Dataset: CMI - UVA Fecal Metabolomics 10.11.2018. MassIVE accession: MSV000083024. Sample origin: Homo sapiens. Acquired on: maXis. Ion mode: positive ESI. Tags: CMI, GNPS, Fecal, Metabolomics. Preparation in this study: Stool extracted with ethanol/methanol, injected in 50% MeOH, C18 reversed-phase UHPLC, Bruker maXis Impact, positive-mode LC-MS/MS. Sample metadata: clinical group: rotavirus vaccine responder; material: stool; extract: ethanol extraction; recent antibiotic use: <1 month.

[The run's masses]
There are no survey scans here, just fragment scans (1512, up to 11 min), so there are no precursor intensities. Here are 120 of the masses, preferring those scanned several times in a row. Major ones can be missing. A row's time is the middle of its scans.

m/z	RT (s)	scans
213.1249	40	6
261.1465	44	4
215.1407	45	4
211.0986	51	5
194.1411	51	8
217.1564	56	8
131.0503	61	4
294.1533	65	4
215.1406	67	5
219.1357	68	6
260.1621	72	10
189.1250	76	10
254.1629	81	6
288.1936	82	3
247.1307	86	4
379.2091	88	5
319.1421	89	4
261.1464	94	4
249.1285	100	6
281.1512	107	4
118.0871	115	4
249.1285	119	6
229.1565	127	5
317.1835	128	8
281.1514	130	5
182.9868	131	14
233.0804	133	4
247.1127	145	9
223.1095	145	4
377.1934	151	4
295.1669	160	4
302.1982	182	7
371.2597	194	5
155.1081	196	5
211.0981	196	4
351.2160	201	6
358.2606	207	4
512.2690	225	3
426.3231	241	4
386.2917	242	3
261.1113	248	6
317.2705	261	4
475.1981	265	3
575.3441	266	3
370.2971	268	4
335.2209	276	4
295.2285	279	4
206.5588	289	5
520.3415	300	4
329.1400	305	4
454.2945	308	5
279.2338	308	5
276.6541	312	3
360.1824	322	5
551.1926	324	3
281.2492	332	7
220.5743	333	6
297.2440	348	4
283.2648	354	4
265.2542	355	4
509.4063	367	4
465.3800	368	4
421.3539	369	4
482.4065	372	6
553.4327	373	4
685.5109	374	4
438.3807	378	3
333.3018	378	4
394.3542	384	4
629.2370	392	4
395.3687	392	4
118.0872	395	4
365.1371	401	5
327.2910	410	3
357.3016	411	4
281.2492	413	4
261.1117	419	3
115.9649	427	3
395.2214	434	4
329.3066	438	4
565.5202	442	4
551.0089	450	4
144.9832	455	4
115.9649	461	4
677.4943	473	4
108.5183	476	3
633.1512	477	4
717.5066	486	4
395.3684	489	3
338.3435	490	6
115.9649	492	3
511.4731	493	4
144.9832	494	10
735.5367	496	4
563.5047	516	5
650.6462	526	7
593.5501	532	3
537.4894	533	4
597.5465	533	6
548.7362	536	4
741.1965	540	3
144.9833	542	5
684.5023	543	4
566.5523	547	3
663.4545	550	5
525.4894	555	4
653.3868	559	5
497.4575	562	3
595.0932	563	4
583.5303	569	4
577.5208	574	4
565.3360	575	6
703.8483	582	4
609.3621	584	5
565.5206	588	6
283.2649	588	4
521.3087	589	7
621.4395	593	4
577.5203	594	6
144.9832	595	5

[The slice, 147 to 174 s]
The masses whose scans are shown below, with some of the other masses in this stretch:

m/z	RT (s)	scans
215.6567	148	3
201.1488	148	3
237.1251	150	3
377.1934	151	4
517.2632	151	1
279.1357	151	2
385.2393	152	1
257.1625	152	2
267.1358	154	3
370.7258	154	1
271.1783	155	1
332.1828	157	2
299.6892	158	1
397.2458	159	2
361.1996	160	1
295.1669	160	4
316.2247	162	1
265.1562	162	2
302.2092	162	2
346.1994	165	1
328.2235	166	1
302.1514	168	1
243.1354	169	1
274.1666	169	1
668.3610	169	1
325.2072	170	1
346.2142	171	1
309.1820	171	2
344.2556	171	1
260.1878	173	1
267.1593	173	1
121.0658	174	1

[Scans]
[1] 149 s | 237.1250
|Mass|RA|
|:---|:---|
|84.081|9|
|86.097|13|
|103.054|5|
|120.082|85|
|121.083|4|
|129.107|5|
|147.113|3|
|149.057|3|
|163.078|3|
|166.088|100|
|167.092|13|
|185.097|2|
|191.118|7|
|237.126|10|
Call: C12H17N2O3+; most likely C12H16N2O3 as [M+H]+. No structure assigned. Class: Carboxylic acids and derivatives.
Peak assignments:
- m/z 237.126 precursor
- m/z 191.118 C11H15N2O+ (CH2O2 lost)
- m/z 166.088 C9H12NO2+ (C3H5NO lost)
- m/z 120.082 C8H10N+
- m/z 103.054 C8H7+
- m/z 86.097 C5H12N+
- m/z 84.081 C5H10N+
Ranked candidates for C12H16N2O3 [M+H]+:
- 0.29 Ala-phe, CC(N)C(=O)NC(Cc1ccccc1)C(=O)O
- 0.71 other

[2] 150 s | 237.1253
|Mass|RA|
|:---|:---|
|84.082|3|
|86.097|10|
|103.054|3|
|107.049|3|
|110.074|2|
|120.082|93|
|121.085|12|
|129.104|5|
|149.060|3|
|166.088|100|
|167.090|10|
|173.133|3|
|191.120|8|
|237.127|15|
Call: C12H17N2O3+; most likely C12H16N2O3 as [M+H]+. No structure assigned. Class: Carboxylic acids and derivatives.
Peak assignments:
- m/z 237.127 precursor
- m/z 191.120 C11H15N2O+ (CH2O2 lost)
- m/z 166.088 C9H12NO2+ (C3H5NO lost)
- m/z 129.104 C6H13N2O+
- m/z 120.082 C8H10N+
- m/z 86.097 C5H12N+
Ranked candidates for C12H16N2O3 [M+H]+:
- 0.30 Ala-phe, CC(N)C(=O)NC(Cc1ccccc1)C(=O)O
- 0.70 other

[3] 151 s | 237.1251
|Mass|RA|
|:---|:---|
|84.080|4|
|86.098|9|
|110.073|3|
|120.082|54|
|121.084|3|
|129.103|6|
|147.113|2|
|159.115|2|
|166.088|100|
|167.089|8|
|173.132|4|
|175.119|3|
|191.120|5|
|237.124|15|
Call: C12H17N2O3+; most likely C12H16N2O3 as [M+H]+. No structure assigned. Class: Carboxylic acids and derivatives.
Peak assignments:
- m/z 237.124 precursor
- m/z 191.120 C11H15N2O+ (CH2O2 lost)
- m/z 166.088 C9H12NO2+ (C3H5NO lost)
- m/z 129.103 C6H13N2O+
- m/z 120.082 C8H10N+
- m/z 84.080 C5H10N+
Ranked candidates for C12H16N2O3 [M+H]+:
- 0.30 Ala-phe, CC(N)C(=O)NC(Cc1ccccc1)C(=O)O
- 0.70 other

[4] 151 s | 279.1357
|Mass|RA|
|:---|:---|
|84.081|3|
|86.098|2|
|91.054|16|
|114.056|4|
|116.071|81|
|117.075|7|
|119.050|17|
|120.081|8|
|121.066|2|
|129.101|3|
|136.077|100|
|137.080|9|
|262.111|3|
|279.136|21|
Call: Putatively tyrosyl-proline (C14H18N2O4, [M+H]+): NC(Cc1ccc(O)cc1)C(=O)N1CCCC1C(=O)O. Belongs to Carboxylic acids and derivatives.
Peak assignments:
- m/z 279.136 precursor
- m/z 262.111 C14H16NO4+ (NH3 lost)
- m/z 136.077 C8H10NO+ tyrosine immonium
- m/z 121.066 C8H9O+
- m/z 120.081 C8H10N+ phenylalanine immonium
- m/z 119.050 C8H7O+
- m/z 116.071 C5H10NO2+ (*N1CCCC1C(=O)O)
- m/z 114.056 C5H8NO2+ (*N1CCCC1C(=O)O)
- m/z 91.054 C7H7+ benzyl/tropylium
- m/z 86.098 C5H12N+
- m/z 84.081 C5H10N+

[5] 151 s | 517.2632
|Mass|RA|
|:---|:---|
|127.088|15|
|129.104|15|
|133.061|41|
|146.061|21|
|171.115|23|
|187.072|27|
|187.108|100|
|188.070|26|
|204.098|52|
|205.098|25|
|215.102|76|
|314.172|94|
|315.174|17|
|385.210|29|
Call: Ion formula probably C21H37N6O9+. The call may need more than this one scan.
Peak assignments:
- m/z 385.210 C17H29N4O6+
- m/z 215.102 C7H13N5O3+•
- m/z 187.072 C7H11N2O4+
- m/z 171.115 C8H15N2O2+
- m/z 146.061 C9H8NO+
- m/z 133.061 C4H9N2O3+
- m/z 129.104 C6H13N2O+
- m/z 127.088 C6H11N2O+

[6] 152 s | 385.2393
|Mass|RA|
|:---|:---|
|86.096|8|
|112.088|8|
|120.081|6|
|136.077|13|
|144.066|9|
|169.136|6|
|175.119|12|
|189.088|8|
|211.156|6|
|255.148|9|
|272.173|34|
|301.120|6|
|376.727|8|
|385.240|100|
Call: Fragments with one fitting formula: 169.136 C9H17N2O+, 144.066 C6H10NO3+, 120.081 C8H10N+, 86.096 C5H12N+.

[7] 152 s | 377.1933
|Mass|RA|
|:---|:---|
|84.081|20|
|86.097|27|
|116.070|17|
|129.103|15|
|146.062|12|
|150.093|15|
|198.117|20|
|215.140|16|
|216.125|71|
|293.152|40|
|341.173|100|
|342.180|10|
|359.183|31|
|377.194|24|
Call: C16H29N2O8+; most likely C16H28N2O8 as [M+H]+. No structure assigned. Class: Carboxylic acids and derivatives.
Peak assignments:
- m/z 377.194 precursor
- m/z 359.183 C16H27N2O7+ (H2O lost)
- m/z 342.180 C16H26N2O6+•
- m/z 341.173 C16H25N2O6+ (2 H2O lost)
- m/z 293.152 C15H21N2O4+
- m/z 216.125 C10H18NO4+
- m/z 215.140 C10H19N2O3+
- m/z 198.117 C13H14N2+•
- m/z 150.093 C9H12NO+
- m/z 146.062 C9H8NO+
- m/z 129.103 C6H13N2O+
- m/z 86.097 C5H12N+
- m/z 84.081 C5H10N+

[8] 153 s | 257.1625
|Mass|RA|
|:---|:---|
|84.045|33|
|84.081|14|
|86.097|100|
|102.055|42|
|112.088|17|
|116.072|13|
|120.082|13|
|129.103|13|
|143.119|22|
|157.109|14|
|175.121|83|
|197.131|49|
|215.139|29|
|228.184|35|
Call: Ranked ion formulas (unconfirmed): C11H21N4O3+ 0.67. The first would be C11H20N4O3 as [M+H]+. If C11H21N4O3+: assigned ions: 215.139 C10H19N2O3+, 197.131 C10H17N2O2+, 175.121 C6H15N4O2+, 157.109 C6H13N4O+, 143.119 C7H15N2O+, 129.103 C6H13N2O+, 120.082 C8H10N+, 116.072 C5H10NO2+, 112.088 C5H10N3+, 102.055 C4H8NO2+, 86.097 C5H12N+, 84.081 C5H10N+, 84.045 C4H6NO+.

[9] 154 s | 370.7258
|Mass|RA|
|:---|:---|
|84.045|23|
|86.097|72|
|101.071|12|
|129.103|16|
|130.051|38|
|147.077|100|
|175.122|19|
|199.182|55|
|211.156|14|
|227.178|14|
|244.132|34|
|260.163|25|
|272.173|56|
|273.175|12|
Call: Fragments with one fitting formula: 147.077 C5H11N2O3+, 130.051 C5H8NO3+, 101.071 C4H9N2O+, 86.097 C5H12N+, 84.045 C4H6NO+.

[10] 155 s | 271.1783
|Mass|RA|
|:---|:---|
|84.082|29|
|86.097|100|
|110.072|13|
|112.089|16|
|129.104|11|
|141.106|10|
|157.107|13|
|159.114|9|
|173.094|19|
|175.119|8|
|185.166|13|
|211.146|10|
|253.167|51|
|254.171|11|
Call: Ranked ion formulas (unconfirmed): C12H23N4O3+ 0.77. The first would be C12H22N4O3 as [M+H]+. If C12H23N4O3+: peaks explained: 253.167 C12H21N4O2+, 211.146 C11H19N2O2+, 185.166 C10H21N2O+, 175.119 C6H15N4O2+, 173.094 C7H13N2O3+, 159.114 C7H15N2O2+, 129.104 C6H13N2O+, 110.072 C5H8N3+, 86.097 C5H12N+, 84.082 C5H10N+.

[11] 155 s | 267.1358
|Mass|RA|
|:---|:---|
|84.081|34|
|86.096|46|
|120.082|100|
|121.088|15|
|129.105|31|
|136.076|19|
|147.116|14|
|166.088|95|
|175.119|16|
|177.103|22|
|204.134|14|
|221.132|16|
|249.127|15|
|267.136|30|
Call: H-Thr-Phe-OH, CC(O)C(N)C(=O)NC(Cc1ccccc1)C(=O)O or a close isomer (C13H18N2O4, [M+H]+). Class: Carboxylic acids and derivatives.
Peak assignments:
- m/z 267.136 precursor
- m/z 249.127 C13H17N2O3+ (H2O lost)
- m/z 177.103 C10H13N2O+ (C3H6O3 lost)
- m/z 166.088 C9H12NO2+
- m/z 136.076 C8H10NO+
- m/z 120.082 C8H10N+
- m/z 86.096 C5H12N+
- m/z 84.081 C5H10N+

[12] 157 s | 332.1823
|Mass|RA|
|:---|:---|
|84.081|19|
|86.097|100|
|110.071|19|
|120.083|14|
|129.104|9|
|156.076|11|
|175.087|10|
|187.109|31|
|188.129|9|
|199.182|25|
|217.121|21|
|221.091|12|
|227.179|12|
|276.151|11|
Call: C14H26N3O6+; most likely C14H25N3O6 as [M+H]+. No structure assigned.
Peak assignments:
- m/z 227.179 C12H23N2O2+
- m/z 217.121 C9H17N2O4+
- m/z 199.182 C11H23N2O+
- m/z 188.129 C9H18NO3+
- m/z 187.109 C8H15N2O3+
- m/z 175.087 C10H11N2O+
- m/z 129.104 C6H13N2O+
- m/z 110.071 C5H8N3+
- m/z 86.097 C5H12N+
- m/z 84.081 C5H10N+

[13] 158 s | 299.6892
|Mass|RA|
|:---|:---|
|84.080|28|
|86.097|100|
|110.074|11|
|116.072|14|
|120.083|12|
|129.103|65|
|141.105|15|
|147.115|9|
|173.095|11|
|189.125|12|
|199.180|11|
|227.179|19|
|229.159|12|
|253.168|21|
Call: Fragments with one fitting formula: 86.097 C5H12N+.

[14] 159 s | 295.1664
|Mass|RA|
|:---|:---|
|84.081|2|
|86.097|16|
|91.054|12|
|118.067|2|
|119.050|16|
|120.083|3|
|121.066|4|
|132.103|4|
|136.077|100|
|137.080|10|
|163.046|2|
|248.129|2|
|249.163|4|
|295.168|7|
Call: Putatively H-Tyr-Leu-OH (C15H22N2O4, [M+H]+): CC(C)CC(NC(=O)C(N)Cc1ccc(O)cc1)C(=O)O Alternative with the same formula: H-Tyr-Ile-OH (CCC(C)C(NC(=O)C(N)Cc1ccc(O)cc1)C(=O)O). Compound class: Organic acids and derivatives > Carboxylic acids and derivatives.
Peak assignments:
- m/z 295.168 precursor
- m/z 249.163 C14H21N2O2+ (CH2O2 lost)
- m/z 136.077 C8H10NO+
- m/z 132.103 C6H14NO2+
- m/z 121.066 C8H9O+
- m/z 119.050 C8H7O+
- m/z 91.054 C7H7+
- m/z 86.097 C5H12N+

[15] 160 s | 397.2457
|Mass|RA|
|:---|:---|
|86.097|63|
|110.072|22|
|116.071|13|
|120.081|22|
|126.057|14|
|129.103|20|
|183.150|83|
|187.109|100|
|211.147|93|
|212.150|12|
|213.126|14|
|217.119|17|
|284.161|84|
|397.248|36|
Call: C19H33N4O5+; most likely C19H32N4O5 as [M+H]+. No structure assigned. Class: Polypeptides.
Peak assignments:
- m/z 397.248 precursor
- m/z 284.161 C13H22N3O4+
- m/z 217.119 C9H17N2O4+
- m/z 213.126 C10H17N2O3+
- m/z 211.147 C11H19N2O2+
- m/z 187.109 C8H15N2O3+
- m/z 183.150 C10H19N2O+
- m/z 129.103 C6H13N2O+
- m/z 120.081 C8H10N+
- m/z 116.071 C5H10NO2+
- m/z 110.072 C5H8N3+
- m/z 86.097 C5H12N+
Ranked candidates for C19H32N4O5 [M+H]+:
- 0.09 CCC(C)C(N)C(=O)N1CCCC1C(=O)N1CCCC1C(=O)NC(C)C(=O)O (in silico)
- 0.08 CC(C)CC(N)C(=O)N1CCCC1C(=O)N1CCCC1C(=O)NC(C)C(=O)O (in silico)
- 0.83 other

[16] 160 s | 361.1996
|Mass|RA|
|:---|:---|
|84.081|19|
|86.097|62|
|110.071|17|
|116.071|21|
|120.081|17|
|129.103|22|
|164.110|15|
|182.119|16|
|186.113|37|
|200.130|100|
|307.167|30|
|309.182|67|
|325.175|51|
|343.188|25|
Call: Ion formula probably C16H29N2O7+. A better scan would help confirm this.
Peak assignments:
- m/z 343.188 C16H27N2O6+ (H2O lost)
- m/z 307.167 C16H23N2O4+ (3 H2O lost)
- m/z 200.130 C10H18NO3+
- m/z 186.113 C9H16NO3+
- m/z 182.119 C10H16NO2+
- m/z 129.103 C6H13N2O+
- m/z 120.081 C8H10N+
- m/z 116.071 C5H10NO2+
- m/z 86.097 C5H12N+
- m/z 84.081 C5H10N+

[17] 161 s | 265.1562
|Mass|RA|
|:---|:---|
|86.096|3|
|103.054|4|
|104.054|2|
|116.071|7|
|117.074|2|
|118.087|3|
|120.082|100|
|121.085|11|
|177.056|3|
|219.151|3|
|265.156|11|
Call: Ion formula C14H21N2O3+; adduct and structure open. Class: Carboxylic acids and derivatives.
Peak assignments:
- m/z 265.156 precursor
- m/z 120.082 C8H10N+
- m/z 116.071 C5H10NO2+

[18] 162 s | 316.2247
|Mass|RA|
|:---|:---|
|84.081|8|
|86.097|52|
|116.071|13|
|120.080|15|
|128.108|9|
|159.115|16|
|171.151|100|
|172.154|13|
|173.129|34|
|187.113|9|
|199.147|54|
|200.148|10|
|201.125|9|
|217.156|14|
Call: C15H30N3O4+; most likely C15H29N3O4 as [M+H]+. No structure assigned.
Peak assignments:
- m/z 217.156 C10H21N2O3+ (C5H9NO lost)
- m/z 201.125 C9H17N2O3+
- m/z 199.147 C10H19N2O2+
- m/z 187.113 C13H15O+
- m/z 173.129 C8H17N2O2+
- m/z 171.151 C9H19N2O+
- m/z 159.115 C7H15N2O2+
- m/z 128.108 C7H14NO+
- m/z 116.071 C5H10NO2+
- m/z 86.097 C5H12N+
- m/z 84.081 C5H10N+

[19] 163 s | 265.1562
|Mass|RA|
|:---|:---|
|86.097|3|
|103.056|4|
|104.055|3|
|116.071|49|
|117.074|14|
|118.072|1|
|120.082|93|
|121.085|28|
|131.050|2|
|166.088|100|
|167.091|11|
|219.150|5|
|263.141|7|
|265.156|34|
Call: Ion formula C14H21N2O3+; adduct and structure open. Class: Carboxylic acids and derivatives.
Peak assignments:
- m/z 265.156 precursor
- m/z 219.150 C13H19N2O+ (CH2O2 lost)
- m/z 166.088 C9H12NO2+ (C5H9NO lost)
- m/z 120.082 C8H10N+
- m/z 116.071 C5H10NO2+

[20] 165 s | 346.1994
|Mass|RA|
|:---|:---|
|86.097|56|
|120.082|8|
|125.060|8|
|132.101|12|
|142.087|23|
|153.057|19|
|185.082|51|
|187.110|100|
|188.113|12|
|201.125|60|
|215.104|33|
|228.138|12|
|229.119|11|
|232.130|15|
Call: C15H28N3O6+; most likely C15H27N3O6 as [M+H]+. No structure assigned.
Peak assignments:
- m/z 232.130 C9H18N3O4+
- m/z 229.119 C10H17N2O4+
- m/z 215.104 C9H15N2O4+
- m/z 201.125 C9H17N2O3+
- m/z 187.110 C8H15N2O3+
- m/z 185.082 C9H13O4+
- m/z 153.057 C8H9O3+
- m/z 142.087 C7H12NO2+
- m/z 120.082 C8H10N+
- m/z 86.097 C5H12N+

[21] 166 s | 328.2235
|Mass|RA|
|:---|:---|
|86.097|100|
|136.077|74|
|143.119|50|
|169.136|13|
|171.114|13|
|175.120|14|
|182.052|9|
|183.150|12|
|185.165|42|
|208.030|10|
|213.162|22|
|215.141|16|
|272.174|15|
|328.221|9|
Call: Ion formula probably C16H30N3O4+.
Peak assignments:
- m/z 215.141 C10H19N2O3+
- m/z 213.162 C11H21N2O2+
- m/z 185.165 C10H21N2O+
- m/z 183.150 C10H19N2O+
- m/z 171.114 C8H15N2O2+
- m/z 169.136 C9H17N2O+
- m/z 143.119 C7H15N2O+
- m/z 136.077 C8H10NO+
- m/z 86.097 C5H12N+

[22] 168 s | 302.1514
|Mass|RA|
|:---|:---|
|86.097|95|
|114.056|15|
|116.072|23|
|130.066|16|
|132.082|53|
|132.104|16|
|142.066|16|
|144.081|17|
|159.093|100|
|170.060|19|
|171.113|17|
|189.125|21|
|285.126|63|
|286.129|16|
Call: Tentatively trp-pro, NC(Cc1c[nH]c2ccccc12)C(=O)N1CCCC1C(=O)O or a related isomer (C16H19N3O3, [M+H]+). Class: Carboxylic acids and derivatives.
Peak assignments:
- m/z 285.126 C16H17N2O3+ (NH3 lost)
- m/z 171.113 C8H15N2O2+
- m/z 159.093 C10H11N2+
- m/z 144.081 C10H10N+
- m/z 142.066 C10H8N+
- m/z 132.104 C6H14NO2+
- m/z 132.082 C9H10N+
- m/z 130.066 C9H8N+
- m/z 116.072 C5H10NO2+
- m/z 114.056 C5H8NO2+
- m/z 86.097 C5H12N+

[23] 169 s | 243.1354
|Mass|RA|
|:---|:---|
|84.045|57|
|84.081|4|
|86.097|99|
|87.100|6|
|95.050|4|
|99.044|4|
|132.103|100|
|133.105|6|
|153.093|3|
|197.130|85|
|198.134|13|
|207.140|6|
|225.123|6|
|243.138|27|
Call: Level 3: related to the [M+H]+ ion of Pyroglutamylvaline, CC(C)C(NC(=O)C1CCC(=O)N1)C(=O)O, with +CH2 (+14.0157 Da). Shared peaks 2, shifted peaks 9. Likely C11H18N2O4, observed as [M+H]+. Likely change: one more CH2 (methylated form or homolog). The scaffold is a hypothesis.
Peak assignments:
- m/z 243.138 precursor
- m/z 197.130 C10H17N2O2+ (CH2O2 lost)
- m/z 132.103 C6H14NO2+
- m/z 86.097 C5H12N+
- m/z 84.081 C5H10N+
- m/z 84.045 C4H6NO+

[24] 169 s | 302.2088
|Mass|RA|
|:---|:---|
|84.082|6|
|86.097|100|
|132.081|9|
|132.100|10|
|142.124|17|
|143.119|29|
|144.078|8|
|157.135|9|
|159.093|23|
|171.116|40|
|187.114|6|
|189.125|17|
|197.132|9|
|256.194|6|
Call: C14H28N3O4+; most likely C14H27N3O4 as [M+H]+. No structure assigned.
Peak assignments:
- m/z 189.125 C8H17N2O3+
- m/z 187.114 C13H15O+
- m/z 159.093 C10H11N2+
- m/z 157.135 C8H17N2O+
- m/z 144.078 C5H10N3O2+
- m/z 143.119 C7H15N2O+
- m/z 142.124 C8H16NO+
- m/z 132.081 C9H10N+
- m/z 86.097 C5H12N+
- m/z 84.082 C5H10N+
Ranked candidates for C14H27N3O4 [M+H]+:
- 0.13 CC(C)CC(N)C(=O)NCC(=O)NC(CC(C)C)C(=O)O
- 0.08 Leu-Gly-Ile, CCC(C)C(NC(=O)CNC(=O)C(N)CC(C)C)C(=O)O
- 0.07 Ile-Gly-Leu, CCC(C)C(N)C(=O)NCC(=O)NC(CC(C)C)C(=O)O
- 0.05 Ile-Gly-Ile, CCC(C)C(N)C(=O)NCC(=O)NC(C(=O)O)C(C)CC
- 0.67 other

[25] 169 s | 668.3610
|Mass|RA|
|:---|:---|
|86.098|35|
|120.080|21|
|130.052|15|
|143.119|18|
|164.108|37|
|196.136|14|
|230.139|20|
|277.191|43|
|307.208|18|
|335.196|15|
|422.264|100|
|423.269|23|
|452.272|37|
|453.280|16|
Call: Fragments with one fitting formula: 86.098 C5H12N+.

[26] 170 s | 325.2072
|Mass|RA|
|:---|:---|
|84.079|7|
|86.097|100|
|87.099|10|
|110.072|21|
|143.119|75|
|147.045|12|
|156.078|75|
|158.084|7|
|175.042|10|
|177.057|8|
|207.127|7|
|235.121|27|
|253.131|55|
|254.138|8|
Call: Fragments with one fitting formula: 86.097 C5H12N+.

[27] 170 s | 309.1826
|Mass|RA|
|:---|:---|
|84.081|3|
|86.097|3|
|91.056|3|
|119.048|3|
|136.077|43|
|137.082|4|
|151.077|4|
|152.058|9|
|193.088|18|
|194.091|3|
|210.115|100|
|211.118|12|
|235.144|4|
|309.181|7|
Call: C16H25N2O4+; most likely C16H24N2O4 as [M+H]+. No structure assigned. Class: Carboxylic acids and derivatives.
Peak assignments:
- m/z 309.181 precursor
- m/z 210.115 C11H16NO3+ (C5H9NO lost)
- m/z 193.088 C11H13O3+
- m/z 136.077 C8H10NO+
Ranked candidates for C16H24N2O4 [M+H]+:
- 0.20 CCOC(=O)C(Cc1ccc(O)cc1)NC(=O)C(N)C(C)C (in silico)
- 0.80 other

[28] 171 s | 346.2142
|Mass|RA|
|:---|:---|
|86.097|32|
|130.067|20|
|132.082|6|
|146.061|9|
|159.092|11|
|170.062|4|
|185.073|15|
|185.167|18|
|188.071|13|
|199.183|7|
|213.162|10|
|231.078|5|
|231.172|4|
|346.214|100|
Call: Ion formula probably C19H28N3O3+.
Peak assignments:
- m/z 346.214 precursor
- m/z 231.172 C11H23N2O3+
- m/z 231.078 C12H11N2O3+
- m/z 213.162 C11H21N2O2+
- m/z 199.183 C11H23N2O+
- m/z 188.071 C11H10NO2+
- m/z 185.167 C10H21N2O+
- m/z 185.073 C11H9N2O+
- m/z 170.062 C11H8NO+
- m/z 159.092 C10H11N2+
- m/z 146.061 C9H8NO+
- m/z 132.082 C9H10N+
- m/z 130.067 C9H8N+
- m/z 86.097 C5H12N+
Ranked candidates for C19H27N3O3 [M+H]+:
- 0.11 NCCCCCCCC(=O)NC(Cc1c[nH]c2ccccc12)C(=O)O (in silico)
- 0.89 other

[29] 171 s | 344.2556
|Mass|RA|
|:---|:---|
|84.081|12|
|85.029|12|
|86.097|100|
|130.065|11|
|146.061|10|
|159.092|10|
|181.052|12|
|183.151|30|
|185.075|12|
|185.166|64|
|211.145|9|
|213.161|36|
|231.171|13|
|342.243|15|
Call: C17H34N3O4+; most likely C17H33N3O4 as [M+H]+. No structure assigned.
Peak assignments:
- m/z 231.171 C11H23N2O3+
- m/z 213.161 C11H21N2O2+
- m/z 211.145 C11H19N2O2+
- m/z 185.166 C10H21N2O+
- m/z 183.151 C10H19N2O+
- m/z 181.052 C9H9O4+
- m/z 146.061 C9H8NO+
- m/z 130.065 C9H8N+
- m/z 86.097 C5H12N+
- m/z 85.029 C4H5O2+
- m/z 84.081 C5H10N+
Ranked candidates for C17H33N3O4 [M+H]+:
- 0.15 Ile-Val-Ile, CCC(C)C(N)C(=O)NC(C(=O)NC(C(=O)O)C(C)CC)C(C)C
- 0.05 Leu-Val-Ile, CCC(C)C(NC(=O)C(NC(=O)C(N)CC(C)C)C(C)C)C(=O)O
- 0.05 Val-Ile-Ile, CCC(C)C(NC(=O)C(NC(=O)C(N)C(C)C)C(C)CC)C(=O)O
- 0.05 Val-Ile-Leu, CCC(C)C(NC(=O)C(N)C(C)C)C(=O)NC(CC(C)C)C(=O)O
- 0.04 Leu-Val-Leu, CC(C)CC(N)C(=O)NC(C(=O)NC(CC(C)C)C(=O)O)C(C)C
- 0.66 other

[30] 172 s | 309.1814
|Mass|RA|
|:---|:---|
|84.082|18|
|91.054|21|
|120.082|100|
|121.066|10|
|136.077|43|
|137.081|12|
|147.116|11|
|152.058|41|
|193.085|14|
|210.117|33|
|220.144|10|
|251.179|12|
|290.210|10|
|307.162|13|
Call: Ion formula probably C16H25N2O4+.
Peak assignments:
- m/z 251.179 C14H23N2O2+ (C2H2O2 lost)
- m/z 210.117 C14H14N2+•
- m/z 152.058 C7H8N2O2+•
- m/z 136.077 C8H10NO+
- m/z 121.066 C8H9O+
- m/z 120.082 C8H10N+
- m/z 84.082 C5H10N+
Ranked candidates for C16H24N2O4 [M+H]+:
- 0.26 Bestatin, CC(C)CC(NC(=O)C(O)C(N)Cc1ccccc1)C(=O)O
- 0.74 other

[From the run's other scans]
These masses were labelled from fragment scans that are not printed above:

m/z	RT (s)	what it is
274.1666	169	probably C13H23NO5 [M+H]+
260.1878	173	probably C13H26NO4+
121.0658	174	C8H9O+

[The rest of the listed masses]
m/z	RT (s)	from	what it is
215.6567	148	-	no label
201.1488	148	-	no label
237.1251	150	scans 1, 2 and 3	probably C12H16N2O3 [M+H]+
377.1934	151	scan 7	probably C16H28N2O8 [M+H]+
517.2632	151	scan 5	tentatively C21H37N6O9+
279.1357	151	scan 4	putatively tyrosyl-proline, C14H18N2O4 [M+H]+
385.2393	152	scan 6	no label
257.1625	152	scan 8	no label
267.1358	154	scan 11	H-Thr-Phe-OH or an isomer, C13H18N2O4 [M+H]+
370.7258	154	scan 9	no label
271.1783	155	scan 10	no label
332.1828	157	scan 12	probably C14H25N3O6 [M+H]+
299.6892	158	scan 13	no label
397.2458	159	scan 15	probably C19H32N4O5 [M+H]+
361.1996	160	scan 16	tentatively C16H29N2O7+
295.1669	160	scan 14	putatively H-Tyr-Leu-OH or an isomer, C15H22N2O4 [M+H]+
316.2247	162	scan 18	probably C15H29N3O4 [M+H]+
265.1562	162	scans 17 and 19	C14H21N2O3+
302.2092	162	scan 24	probably C14H27N3O4 [M+H]+
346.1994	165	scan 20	probably C15H27N3O6 [M+H]+
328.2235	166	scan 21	tentatively C16H30N3O4+
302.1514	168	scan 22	tentatively trp-pro or an isomer, C16H19N3O3 [M+H]+
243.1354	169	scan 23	probably C11H18N2O4 [M+H]+
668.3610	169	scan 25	no label
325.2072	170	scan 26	no label
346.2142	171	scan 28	tentatively C19H28N3O3+
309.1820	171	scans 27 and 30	probably C16H24N2O4 [M+H]+
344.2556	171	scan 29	probably C17H33N3O4 [M+H]+
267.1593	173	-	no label